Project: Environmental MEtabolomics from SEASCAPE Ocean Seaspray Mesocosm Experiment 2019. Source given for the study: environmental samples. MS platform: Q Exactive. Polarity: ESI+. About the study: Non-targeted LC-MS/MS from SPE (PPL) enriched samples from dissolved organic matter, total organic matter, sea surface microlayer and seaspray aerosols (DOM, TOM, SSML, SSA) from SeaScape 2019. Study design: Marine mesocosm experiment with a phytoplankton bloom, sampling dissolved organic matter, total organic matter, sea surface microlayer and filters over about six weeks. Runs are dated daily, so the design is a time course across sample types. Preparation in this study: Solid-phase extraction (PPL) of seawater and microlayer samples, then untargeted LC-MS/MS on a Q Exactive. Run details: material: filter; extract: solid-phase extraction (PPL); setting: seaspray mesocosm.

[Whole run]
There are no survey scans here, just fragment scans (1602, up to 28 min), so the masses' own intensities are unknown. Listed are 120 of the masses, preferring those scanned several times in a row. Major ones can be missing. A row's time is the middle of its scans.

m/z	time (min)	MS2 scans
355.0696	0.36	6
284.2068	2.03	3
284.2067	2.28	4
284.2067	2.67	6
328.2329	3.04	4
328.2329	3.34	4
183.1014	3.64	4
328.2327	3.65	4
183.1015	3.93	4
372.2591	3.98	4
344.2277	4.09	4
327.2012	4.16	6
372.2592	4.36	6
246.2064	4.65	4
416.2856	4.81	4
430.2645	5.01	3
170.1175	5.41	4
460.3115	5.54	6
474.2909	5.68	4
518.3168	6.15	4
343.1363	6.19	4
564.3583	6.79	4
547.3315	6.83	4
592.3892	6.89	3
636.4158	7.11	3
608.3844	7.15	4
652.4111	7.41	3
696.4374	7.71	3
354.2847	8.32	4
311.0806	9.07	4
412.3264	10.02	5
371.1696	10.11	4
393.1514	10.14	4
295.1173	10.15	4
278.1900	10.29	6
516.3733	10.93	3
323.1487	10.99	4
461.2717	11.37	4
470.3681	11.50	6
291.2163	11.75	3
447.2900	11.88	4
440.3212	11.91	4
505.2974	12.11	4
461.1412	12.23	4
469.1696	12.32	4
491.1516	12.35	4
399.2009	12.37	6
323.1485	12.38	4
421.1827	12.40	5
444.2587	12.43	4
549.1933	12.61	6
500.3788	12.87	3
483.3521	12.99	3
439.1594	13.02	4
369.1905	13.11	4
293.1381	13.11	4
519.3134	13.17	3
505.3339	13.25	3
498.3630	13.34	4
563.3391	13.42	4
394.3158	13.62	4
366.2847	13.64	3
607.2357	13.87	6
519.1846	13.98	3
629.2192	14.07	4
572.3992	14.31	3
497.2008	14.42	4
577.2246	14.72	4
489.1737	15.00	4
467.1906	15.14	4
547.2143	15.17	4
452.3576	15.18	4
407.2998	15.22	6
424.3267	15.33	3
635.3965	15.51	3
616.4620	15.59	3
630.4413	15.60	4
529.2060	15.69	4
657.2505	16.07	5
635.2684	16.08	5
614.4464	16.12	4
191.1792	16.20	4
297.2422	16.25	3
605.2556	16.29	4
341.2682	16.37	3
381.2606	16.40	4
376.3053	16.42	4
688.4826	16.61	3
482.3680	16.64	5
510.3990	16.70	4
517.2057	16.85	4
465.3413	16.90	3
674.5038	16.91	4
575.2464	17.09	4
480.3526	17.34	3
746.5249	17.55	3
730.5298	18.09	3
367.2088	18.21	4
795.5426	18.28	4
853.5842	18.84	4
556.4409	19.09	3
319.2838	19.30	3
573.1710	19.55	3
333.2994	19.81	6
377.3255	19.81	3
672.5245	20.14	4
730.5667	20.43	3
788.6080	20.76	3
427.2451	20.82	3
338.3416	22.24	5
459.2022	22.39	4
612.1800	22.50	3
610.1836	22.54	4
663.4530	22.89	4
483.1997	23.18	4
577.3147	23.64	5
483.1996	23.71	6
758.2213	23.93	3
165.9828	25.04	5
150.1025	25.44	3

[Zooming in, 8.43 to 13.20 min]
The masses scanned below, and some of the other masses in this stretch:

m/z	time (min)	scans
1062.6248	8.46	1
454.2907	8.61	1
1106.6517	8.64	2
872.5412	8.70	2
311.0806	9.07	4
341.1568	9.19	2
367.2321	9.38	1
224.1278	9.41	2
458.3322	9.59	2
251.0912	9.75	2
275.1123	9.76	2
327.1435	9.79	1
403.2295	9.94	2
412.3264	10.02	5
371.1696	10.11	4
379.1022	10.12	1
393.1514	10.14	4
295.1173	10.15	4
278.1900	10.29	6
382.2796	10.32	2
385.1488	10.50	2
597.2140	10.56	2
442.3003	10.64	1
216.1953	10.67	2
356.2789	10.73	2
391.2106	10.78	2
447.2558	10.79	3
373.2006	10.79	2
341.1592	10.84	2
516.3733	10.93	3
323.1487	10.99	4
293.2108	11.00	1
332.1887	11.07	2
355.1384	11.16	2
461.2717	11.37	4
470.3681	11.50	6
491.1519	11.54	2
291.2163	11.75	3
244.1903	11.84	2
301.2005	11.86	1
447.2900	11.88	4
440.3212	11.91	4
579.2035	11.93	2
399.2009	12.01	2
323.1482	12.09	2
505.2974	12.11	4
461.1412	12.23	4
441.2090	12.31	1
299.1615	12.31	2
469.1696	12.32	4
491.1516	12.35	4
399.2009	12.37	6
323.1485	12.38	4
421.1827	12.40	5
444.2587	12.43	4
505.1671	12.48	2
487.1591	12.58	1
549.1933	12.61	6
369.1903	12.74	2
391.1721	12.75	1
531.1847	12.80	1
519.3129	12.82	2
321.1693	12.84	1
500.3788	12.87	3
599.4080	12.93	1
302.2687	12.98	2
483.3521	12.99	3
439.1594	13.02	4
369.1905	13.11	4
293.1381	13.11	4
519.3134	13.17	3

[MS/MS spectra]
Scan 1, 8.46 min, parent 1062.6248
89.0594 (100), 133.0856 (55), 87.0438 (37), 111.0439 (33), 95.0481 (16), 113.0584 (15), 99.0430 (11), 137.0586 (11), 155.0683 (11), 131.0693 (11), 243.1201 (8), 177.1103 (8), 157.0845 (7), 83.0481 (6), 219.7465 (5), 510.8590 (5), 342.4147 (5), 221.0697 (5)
Low-mass fragments fit 133.0856 C6H13O3+, 111.0439 C6H7O2+, 89.0594 C4H9O2+, 87.0438 C4H7O2+. Formula: undetermined. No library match.

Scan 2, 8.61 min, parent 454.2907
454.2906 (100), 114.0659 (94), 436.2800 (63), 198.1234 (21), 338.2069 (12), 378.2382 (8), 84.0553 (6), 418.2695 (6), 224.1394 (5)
Ion C23H40N3O6+, likely [M+H]+ of C23H39N3O6; structure open. (p = 0.77).
Annotated peaks:
- 84.0553 C3H6N3+
- 114.0659 C4H8N3O+
- 198.1234 C9H16N3O2+
- 224.1394 C11H18N3O2+
- 338.2069 C17H28N3O4+
- 378.2382 C20H32N3O4+
- 418.2695 C23H36N3O4+
- 436.2800 C23H38N3O5+
- 454.2906 precursor

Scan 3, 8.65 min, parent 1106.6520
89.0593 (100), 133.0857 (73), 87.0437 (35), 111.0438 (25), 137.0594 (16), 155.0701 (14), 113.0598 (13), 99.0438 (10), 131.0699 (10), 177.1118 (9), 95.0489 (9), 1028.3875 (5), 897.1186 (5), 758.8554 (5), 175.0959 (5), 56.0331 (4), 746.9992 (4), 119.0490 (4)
Low-mass fragments fit 155.0701 C8H11O3+, 137.0594 C8H9O2+, 133.0857 C6H13O3+, 131.0699 C6H11O3+, 113.0598 C6H9O2+, 111.0438 C6H7O2+, 99.0438 C5H7O2+, 95.0489 C6H7O+, 89.0593 C4H9O2+, 87.0437 C4H7O2+. Formula: undetermined. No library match.

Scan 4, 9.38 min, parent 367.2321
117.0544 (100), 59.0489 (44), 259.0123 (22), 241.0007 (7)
Ion C17H35O8+, likely [M+H]+ of C17H34O8; structure open. This ion alone may not settle the call. (p = 0.92).
Annotated peaks:
- 59.0489 C3H7O+
- 117.0544 C5H9O3+

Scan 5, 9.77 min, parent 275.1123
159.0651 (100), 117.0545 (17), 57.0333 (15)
Tentative composition C12H19O7+. May be an in-source fragment. (p = 0.81).
Annotated peaks:
- 57.0333 C3H5O+
- 117.0545 C5H9O3+
- 159.0651 C7H11O4+

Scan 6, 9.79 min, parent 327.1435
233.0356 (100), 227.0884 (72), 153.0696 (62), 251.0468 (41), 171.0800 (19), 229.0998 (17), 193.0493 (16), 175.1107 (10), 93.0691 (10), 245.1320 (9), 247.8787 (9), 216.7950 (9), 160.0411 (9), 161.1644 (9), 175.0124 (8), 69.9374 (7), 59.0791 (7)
Tentative composition C16H23O7+. This ion alone may not settle the call.

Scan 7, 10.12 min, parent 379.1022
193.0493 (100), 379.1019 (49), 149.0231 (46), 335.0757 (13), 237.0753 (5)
Tentative composition C18H19O9+. (p = 0.76).
Annotated peaks:
- 149.0231 C8H5O3+
- 193.0493 C10H9O4+
- 237.0753 C12H13O5+
- 335.0757 C16H15O8+
- 379.1019 precursor

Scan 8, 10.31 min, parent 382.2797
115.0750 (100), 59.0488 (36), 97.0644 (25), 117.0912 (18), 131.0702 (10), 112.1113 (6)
Ion C18H40NO7+, likely [M+NH4]+ of C18H36O7; structure open. (p = 0.94). Likely class: Organooxygen compounds.
Annotated peaks:
- 59.0488 C3H7O+
- 97.0644 C6H9O+
- 115.0750 C6H11O2+
- 117.0912 C6H13O2+
- 131.0702 C6H11O3+

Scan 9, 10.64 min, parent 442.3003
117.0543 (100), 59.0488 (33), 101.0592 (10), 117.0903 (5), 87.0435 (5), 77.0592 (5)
Ion C20H44NO9+, likely [M+NH4]+ of C20H40O9; structure open. (p = 0.92).
Annotated peaks:
- 59.0488 C3H7O+
- 77.0592 C3H9O2+
- 87.0435 C4H7O2+
- 101.0592 C5H9O2+
- 117.0543 C5H9O3+
- 117.0903 C6H13O2+

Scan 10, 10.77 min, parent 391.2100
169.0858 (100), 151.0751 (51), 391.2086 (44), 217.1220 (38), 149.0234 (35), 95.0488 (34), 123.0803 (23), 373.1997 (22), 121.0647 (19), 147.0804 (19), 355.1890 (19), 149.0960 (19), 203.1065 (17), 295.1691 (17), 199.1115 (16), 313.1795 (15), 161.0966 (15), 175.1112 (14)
Ion C22H31O6+, likely [M+H]+ of C22H30O6; structure open. (p = 0.91).
Annotated peaks:
- 95.0488 C6H7O+
- 121.0647 C8H9O+
- 123.0803 C8H11O+
- 147.0804 C10H11O+
- 149.0234 C8H5O3+
- 149.0960 C10H13O+
- 151.0751 C9H11O2+
- 161.0966 C11H13O+
- 169.0858 C9H13O3+
- 175.1112 C12H15O+
- 199.1115 C14H15O+
- 203.1065 C13H15O2+
- 217.1220 C14H17O2+
- 295.1691 C20H23O2+
- 313.1795 C20H25O3+
- 355.1890 C22H27O4+
- 373.1997 C22H29O5+
- 391.2086 precursor

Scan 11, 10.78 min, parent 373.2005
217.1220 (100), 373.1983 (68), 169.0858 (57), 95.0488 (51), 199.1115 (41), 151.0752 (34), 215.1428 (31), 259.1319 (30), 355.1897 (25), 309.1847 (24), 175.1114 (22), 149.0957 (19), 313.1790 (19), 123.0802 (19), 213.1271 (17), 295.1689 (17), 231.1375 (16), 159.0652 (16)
Comes out with scan 10, and together they fit one molecule, C22H30O6, as [M+H]+ there and [M+H-H2O]+ here. That would make the ion C22H29O5+.
Annotated peaks:
- 95.0488 C6H7O+
- 123.0802 C8H11O+
- 149.0957 C10H13O+
- 151.0752 C9H11O2+
- 159.0652 C7H11O4+
- 169.0858 C9H13O3+
- 175.1114 C12H15O+
- 199.1115 C14H15O+
- 213.1271 C15H17O+
- 215.1428 C15H19O+
- 217.1220 C14H17O2+
- 231.1375 C15H19O2+
- 259.1319 C16H19O3+
- 295.1689 C20H23O2+
- 309.1847 C21H25O2+
- 313.1790 C20H25O3+
- 355.1897 C22H27O4+
- 373.1983 precursor

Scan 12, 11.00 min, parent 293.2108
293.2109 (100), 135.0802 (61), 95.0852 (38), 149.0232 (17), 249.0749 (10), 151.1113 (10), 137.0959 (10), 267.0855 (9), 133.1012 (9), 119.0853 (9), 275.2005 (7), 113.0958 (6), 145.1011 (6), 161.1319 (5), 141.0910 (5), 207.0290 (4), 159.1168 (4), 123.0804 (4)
Composition C18H29O3+; not identified further. (p = 1.00).
Annotated peaks:
- 95.0852 C7H11+
- 113.0958 C7H13O+
- 119.0853 C9H11+
- 123.0804 C8H11O+
- 133.1012 C10H13+
- 135.0802 C9H11O+
- 137.0959 C9H13O+
- 141.0910 C8H13O2+
- 145.1011 C11H13+
- 151.1113 C10H15O+
- 159.1168 C12H15+
- 161.1319 C12H17+
- 275.2005 C18H27O2+
- 293.2109 precursor

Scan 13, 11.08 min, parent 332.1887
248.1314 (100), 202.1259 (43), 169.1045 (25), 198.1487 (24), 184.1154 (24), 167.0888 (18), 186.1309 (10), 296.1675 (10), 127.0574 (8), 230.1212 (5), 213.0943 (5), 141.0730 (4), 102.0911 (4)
Ion C16H30NO4S+, likely [M+H]+ of C16H29NO4S; structure open. (p = 0.91).
Annotated peaks:
- 102.0911 C5H12NO+
- 127.0574 C7H11S+
- 141.0730 C8H13S+
- 167.0888 C10H15S+
- 169.1045 C10H17S+
- 184.1154 C10H18NS+
- 186.1309 C10H20NS+
- 198.1487 C11H20NO2+
- 202.1259 C10H20NOS+
- 213.0943 C11H17O2S+
- 230.1212 C11H20NO2S+
- 248.1314 C11H22NO3S+
- 296.1675 C16H26NO2S+

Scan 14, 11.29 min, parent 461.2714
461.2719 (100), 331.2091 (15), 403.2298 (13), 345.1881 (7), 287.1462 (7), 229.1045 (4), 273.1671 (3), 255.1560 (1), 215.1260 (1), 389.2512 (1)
Ion C21H42NaO9+, likely [M+Na]+ of C21H42O9; structure open. (p = 0.95).
Annotated peaks:
- 229.1045 C9H18NaO5+
- 255.1560 C12H24NaO4+
- 273.1671 C12H26NaO5+
- 287.1462 C12H24NaO6+
- 331.2091 C15H32NaO6+
- 345.1881 C15H30NaO7+
- 389.2512 C18H38NaO7+
- 403.2298 C18H36NaO8+
- 461.2719 precursor
Structure candidates for C21H42O9 [M+Na]+, most likely first:
- CC(O)COC(C)COC(C)COC(C)COC(C)COC(C)COC(C)C(=O)O (in silico): 0.08
- CC(O)COC(C)COC(C)COC(C)COC(C)COC(C)COCCC(=O)O: 0.06
- CC(=O)COC(C)COC(CO)COC(C)COC(C)COC(C)COC(C)CO (in silico): 0.05
- other: 0.81

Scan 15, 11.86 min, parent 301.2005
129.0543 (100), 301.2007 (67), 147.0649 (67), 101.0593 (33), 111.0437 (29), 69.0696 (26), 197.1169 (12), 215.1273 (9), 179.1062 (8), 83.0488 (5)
Composition C16H29O5+; not identified further. (p = 0.98).
Annotated peaks:
- 69.0696 C5H9+
- 83.0488 C5H7O+
- 101.0593 C5H9O2+
- 111.0437 C6H7O2+
- 129.0543 C6H9O3+
- 147.0649 C6H11O4+
- 197.1169 C11H17O3+
- 215.1273 C11H19O4+
- 301.2007 precursor

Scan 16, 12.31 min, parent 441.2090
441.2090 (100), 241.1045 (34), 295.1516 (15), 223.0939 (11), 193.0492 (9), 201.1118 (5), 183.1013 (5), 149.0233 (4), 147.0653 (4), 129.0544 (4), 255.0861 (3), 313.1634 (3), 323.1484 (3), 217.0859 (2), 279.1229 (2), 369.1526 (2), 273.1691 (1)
Tentatively (AA-BD)2 linear, O=C(O)CCCCC(=O)OCCCCOC(=O)CCCCC(=O)OCCCCO or a related isomer (C20H34O9, [M+Na]+). (p = 0.61).
Annotated peaks:
- 129.0544 C6H9O3+
- 147.0653 C6H11O4+
- 149.0233 C8H5O3+
- 183.1013 C10H15O3+
- 193.0492 C10H9O4+
- 201.1118 C10H17O4+
- 217.0859 C13H13O3+
- 223.0939 C10H16NaO4+
- 241.1045 C10H18NaO5+
- 255.0861 C12H15O6+
- 273.1691 C14H25O5+
- 295.1516 C14H24NaO5+
- 313.1634 C16H25O6+
- 323.1484 C17H23O6+
- 441.2090 precursor
Structure candidates for C20H34O9 [M+Na]+, most likely first:
- (AA-BD)2 linear, O=C(O)CCCCC(=O)OCCCCOC(=O)CCCCC(=O)OCCCCO: 0.37
- other: 0.63

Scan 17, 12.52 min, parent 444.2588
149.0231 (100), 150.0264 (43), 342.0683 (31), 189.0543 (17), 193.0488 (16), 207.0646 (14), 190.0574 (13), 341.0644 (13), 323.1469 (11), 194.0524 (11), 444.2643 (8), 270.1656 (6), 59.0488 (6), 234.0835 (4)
Ion C22H38NO8+, likely [M+NH4]+ of C22H34O8; structure open. (p = 0.97). Likely class: Benzene and substituted derivatives.
Annotated peaks:
- 59.0488 C3H7O+
- 149.0231 C8H5O3+
- 189.0543 C11H9O3+
- 193.0488 C10H9O4+
- 207.0646 C11H11O4+

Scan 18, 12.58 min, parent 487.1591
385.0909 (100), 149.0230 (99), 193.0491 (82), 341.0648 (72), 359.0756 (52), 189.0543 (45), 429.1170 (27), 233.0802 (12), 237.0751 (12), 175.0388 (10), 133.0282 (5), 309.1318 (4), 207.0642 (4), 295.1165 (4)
Tentative composition C25H27O10+. (p = 0.87).
Annotated peaks:
- 133.0282 C8H5O2+
- 149.0230 C8H5O3+
- 175.0388 C10H7O3+
- 189.0543 C11H9O3+
- 193.0491 C10H9O4+
- 207.0642 C11H11O4+
- 233.0802 C13H13O4+
- 237.0751 C12H13O5+
- 295.1165 C15H19O6+
- 309.1318 C16H21O6+
- 341.0648 C18H13O7+
- 359.0756 C18H15O8+
- 385.0909 C20H17O8+
- 429.1170 C22H21O9+

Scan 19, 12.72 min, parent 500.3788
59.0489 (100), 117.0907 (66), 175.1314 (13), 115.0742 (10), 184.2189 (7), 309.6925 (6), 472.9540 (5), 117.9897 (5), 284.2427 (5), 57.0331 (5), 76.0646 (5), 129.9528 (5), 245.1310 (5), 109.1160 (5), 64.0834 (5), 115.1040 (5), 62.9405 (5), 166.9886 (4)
[M+NH4]+ of C24H50O9, probably PPG (8), CC(O)COC(C)COC(C)COC(C)COC(C)COC(C)COC(C)COC(C)CO. This scan alone may not settle the call. (p = 0.84).
Annotated peaks:
- 57.0331 C3H5O+
- 59.0489 C3H7O+
- 115.0742 C6H11O2+
- 117.0907 C6H13O2+
Structure candidates for C24H50O9 [M+NH4]+, most likely first:
- PPG (8), CC(O)COC(C)COC(C)COC(C)COC(C)COC(C)COC(C)COC(C)CO: 0.84
- other: 0.16

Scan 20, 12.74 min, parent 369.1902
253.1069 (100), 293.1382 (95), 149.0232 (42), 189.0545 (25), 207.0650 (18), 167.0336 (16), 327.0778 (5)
Ion C19H29O7+, likely [M+H]+ of C19H28O7; structure open. (p = 0.84).
Annotated peaks:
- 149.0232 C8H5O3+
- 167.0336 C8H7O4+
- 189.0545 C11H9O3+
- 207.0650 C11H11O4+
- 253.1069 C13H17O5+
- 293.1382 C16H21O5+

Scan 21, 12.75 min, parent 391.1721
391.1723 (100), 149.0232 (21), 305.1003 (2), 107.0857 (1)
Appears at about the same time as scan 20, and the two masses fit one molecule, C19H28O7, as [M+H]+ there and [M+Na]+ here. So this ion is probably C19H28NaO7+.
Annotated peaks:
- 107.0857 C8H11+
- 149.0232 C8H5O3+
- 391.1723 precursor

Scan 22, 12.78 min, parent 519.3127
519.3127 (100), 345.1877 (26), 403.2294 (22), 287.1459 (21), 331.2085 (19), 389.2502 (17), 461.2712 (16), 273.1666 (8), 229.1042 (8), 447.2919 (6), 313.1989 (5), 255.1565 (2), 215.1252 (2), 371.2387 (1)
Ion C24H48NaO10+, likely [M+Na]+ of C24H48O10; structure open. (p = 0.94).
Annotated peaks:
- 215.1252 C9H20NaO4+
- 229.1042 C9H18NaO5+
- 255.1565 C12H24NaO4+
- 273.1666 C12H26NaO5+
- 287.1459 C12H24NaO6+
- 313.1989 C15H30NaO5+
- 331.2085 C15H32NaO6+
- 345.1877 C15H30NaO7+
- 371.2387 C18H36NaO6+
- 389.2502 C18H38NaO7+
- 403.2294 C18H36NaO8+
- 447.2919 C21H44NaO8+
- 461.2712 C21H42NaO9+
- 519.3127 precursor
Structure candidates for C24H48O10 [M+Na]+, most likely first:
- CC(O)COC(C)COC(C)COC(C)COC(C)COC(C)COC(C)COCCC(=O)O: 0.16
- CC(O)COC(C)COC(C)COC(C)COC(C)COC(C)COC(C)COC(C)C(=O)O (in silico): 0.06
- CC(CO)OCC(C)OCC(C)OCC(C)OCC(C)OCC(C)OCC(C)OCCC(=O)O (in silico): 0.03
- other: 0.75

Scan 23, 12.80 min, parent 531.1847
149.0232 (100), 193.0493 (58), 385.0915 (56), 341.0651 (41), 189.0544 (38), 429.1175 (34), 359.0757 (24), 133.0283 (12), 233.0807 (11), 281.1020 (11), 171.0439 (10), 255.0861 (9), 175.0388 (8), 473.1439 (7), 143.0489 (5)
Tentative composition C27H31O11+. (p = 0.64).
Annotated peaks:
- 133.0283 C8H5O2+
- 143.0489 C10H7O+
- 149.0232 C8H5O3+
- 171.0439 C11H7O2+
- 175.0388 C10H7O3+
- 189.0544 C11H9O3+
- 193.0493 C10H9O4+
- 233.0807 C13H13O4+
- 255.0861 C12H15O6+
- 281.1020 C14H17O6+
- 341.0651 C18H13O7+
- 359.0757 C18H15O8+
- 385.0915 C20H17O8+
- 429.1175 C22H21O9+
- 473.1439 C24H25O10+

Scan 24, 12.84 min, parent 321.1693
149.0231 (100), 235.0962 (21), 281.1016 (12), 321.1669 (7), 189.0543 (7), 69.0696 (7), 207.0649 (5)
Tentative composition C18H25O5+. (p = 0.83).
Annotated peaks:
- 69.0696 C5H9+
- 149.0231 C8H5O3+
- 189.0543 C11H9O3+
- 207.0649 C11H11O4+
- 235.0962 C13H15O4+
- 321.1669 precursor
Structure candidates, most likely first:
- bis(3-hydroxy-2,2-dimethylpropyl) benzene-1,2-dicarboxylate, CC(C)(CO)COC(=O)c1ccccc1C(=O)OCC(C)(C)CO as [M+H-H2O]+: 0.06
- O=C1OCCCCCOCCCCCOC(=O)c2ccccc21 as [M+H]+ (in silico): 0.04
- other: 0.90

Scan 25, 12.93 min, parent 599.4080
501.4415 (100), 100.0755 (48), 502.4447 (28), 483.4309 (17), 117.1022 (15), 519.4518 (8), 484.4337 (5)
Ion C32H59N2O6S+, likely [M+H]+ of C32H58N2O6S; structure open. (p = 0.81).
Annotated peaks:
- 100.0755 C5H10NO+
- 117.1022 C5H13N2O+
- 501.4415 C32H57N2O2+
- 519.4518 C32H59N2O3+
Structure candidates for C32H58N2O6S [M+H]+, most likely first:
- CC(=O)NCCCNC1CCC2(C)C(C1)CC(O)C1C2CCC2(C)C(C(C)CCC(OS(=O)(=O)O)C(C)C)CCC12 (in silico): 0.14
- other: 0.86

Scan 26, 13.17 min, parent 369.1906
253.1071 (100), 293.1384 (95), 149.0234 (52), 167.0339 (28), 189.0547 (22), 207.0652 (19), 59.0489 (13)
Ion C19H29O7+, likely [M+H]+ of C19H28O7; structure open. (p = 0.75).
Annotated peaks:
- 59.0489 C3H7O+
- 149.0234 C8H5O3+
- 167.0339 C8H7O4+
- 189.0547 C11H9O3+
- 207.0652 C11H11O4+
- 253.1071 C13H17O5+
- 293.1384 C16H21O5+

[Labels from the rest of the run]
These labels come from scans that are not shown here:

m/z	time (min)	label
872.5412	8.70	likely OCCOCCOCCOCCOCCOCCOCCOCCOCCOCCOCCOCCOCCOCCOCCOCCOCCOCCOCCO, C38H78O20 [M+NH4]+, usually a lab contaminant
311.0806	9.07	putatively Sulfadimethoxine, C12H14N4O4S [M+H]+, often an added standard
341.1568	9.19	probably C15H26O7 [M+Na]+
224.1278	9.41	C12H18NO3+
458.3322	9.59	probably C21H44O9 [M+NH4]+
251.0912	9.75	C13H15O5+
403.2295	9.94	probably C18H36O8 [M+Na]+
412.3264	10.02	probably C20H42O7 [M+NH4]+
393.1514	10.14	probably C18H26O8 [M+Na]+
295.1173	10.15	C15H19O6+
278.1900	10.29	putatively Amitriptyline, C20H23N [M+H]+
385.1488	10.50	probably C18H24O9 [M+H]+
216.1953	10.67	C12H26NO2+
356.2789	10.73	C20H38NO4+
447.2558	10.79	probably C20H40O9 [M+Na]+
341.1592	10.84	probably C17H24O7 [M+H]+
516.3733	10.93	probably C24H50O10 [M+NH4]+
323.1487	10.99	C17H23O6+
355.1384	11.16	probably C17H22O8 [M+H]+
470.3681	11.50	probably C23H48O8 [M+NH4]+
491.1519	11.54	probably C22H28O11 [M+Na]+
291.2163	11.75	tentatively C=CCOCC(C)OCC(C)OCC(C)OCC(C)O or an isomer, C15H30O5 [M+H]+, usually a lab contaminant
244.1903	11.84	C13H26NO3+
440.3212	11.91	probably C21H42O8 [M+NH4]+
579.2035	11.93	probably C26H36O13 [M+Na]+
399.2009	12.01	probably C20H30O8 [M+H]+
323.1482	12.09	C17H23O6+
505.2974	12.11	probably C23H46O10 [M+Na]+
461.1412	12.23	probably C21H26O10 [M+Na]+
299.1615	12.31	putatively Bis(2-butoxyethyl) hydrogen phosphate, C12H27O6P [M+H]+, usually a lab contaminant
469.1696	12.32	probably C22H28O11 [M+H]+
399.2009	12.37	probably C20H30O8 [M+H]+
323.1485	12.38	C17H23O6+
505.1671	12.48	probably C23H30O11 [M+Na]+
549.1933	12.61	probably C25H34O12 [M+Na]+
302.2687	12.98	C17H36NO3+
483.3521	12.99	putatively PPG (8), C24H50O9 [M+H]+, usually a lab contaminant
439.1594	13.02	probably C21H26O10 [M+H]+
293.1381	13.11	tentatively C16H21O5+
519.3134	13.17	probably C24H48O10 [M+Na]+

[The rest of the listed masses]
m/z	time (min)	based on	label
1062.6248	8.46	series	probably a PEG-type polymer or detergent, one of a series with steps of C2H4O
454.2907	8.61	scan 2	probably C23H39N3O6 [M+H]+
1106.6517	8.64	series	probably a PEG-type polymer or detergent, one of a series with steps of C2H4O
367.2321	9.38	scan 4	probably C17H34O8 [M+H]+
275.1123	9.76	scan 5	tentatively C12H19O7+
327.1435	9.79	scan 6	tentatively C16H23O7+
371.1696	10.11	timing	probably [M+H]+ of the molecule that gives 393.1514 (C18H26O8)
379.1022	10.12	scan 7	tentatively C18H19O9+
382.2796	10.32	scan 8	probably C18H36O7 [M+NH4]+
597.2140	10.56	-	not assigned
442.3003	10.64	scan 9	probably C20H40O9 [M+NH4]+
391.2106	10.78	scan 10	probably C22H30O6 [M+H]+
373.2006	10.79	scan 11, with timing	probably [M+H-H2O]+ of the molecule that gives 391.2106 (C22H30O6)
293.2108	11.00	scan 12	C18H29O3+
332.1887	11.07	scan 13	probably C16H29NO4S [M+H]+
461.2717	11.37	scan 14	probably C21H42O9 [M+Na]+
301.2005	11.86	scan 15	C16H29O5+
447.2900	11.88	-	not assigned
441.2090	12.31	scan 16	tentatively (AA-BD)2 linear or an isomer, C20H34O9 [M+Na]+, usually a lab contaminant
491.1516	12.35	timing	probably [M+Na]+ of the molecule that gives 469.1696 (C22H28O11)
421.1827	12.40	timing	probably [M+Na]+ of the molecule that gives 399.2009 (C20H30O8)
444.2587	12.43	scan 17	probably C22H34O8 [M+NH4]+
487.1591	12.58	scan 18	tentatively C25H27O10+
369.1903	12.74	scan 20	probably C19H28O7 [M+H]+
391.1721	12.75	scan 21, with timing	probably [M+Na]+ of the molecule that gives 369.1903 (C19H28O7)
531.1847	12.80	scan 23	tentatively C27H31O11+
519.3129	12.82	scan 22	probably C24H48O10 [M+Na]+
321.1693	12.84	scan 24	tentatively C18H25O5+
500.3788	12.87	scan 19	likely PPG (8), C24H50O9 [M+NH4]+, usually a lab contaminant
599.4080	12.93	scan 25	probably C32H58N2O6S [M+H]+
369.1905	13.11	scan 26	probably C19H28O7 [M+H]+

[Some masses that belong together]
- At 10.14 min, 2 masses probably come from one molecule, C18H26O8: 393.1514 [M+Na]+ and 371.1696 [M+H]+.
- At 10.78 min, 2 masses probably come from one molecule, C22H30O6: 391.2106 [M+H]+ and 373.2006 [M+H-H2O]+.
- At 12.32 min, 2 masses probably come from one molecule, C22H28O11: 469.1696 [M+H]+ and 491.1516 [M+Na]+.
- At 12.37 min, 2 masses probably come from one molecule, C20H30O8: 399.2009 [M+H]+ and 421.1827 [M+Na]+.
- At 12.74 min, 2 masses probably come from one molecule, C19H28O7: 369.1903 [M+H]+ and 391.1721 [M+Na]+.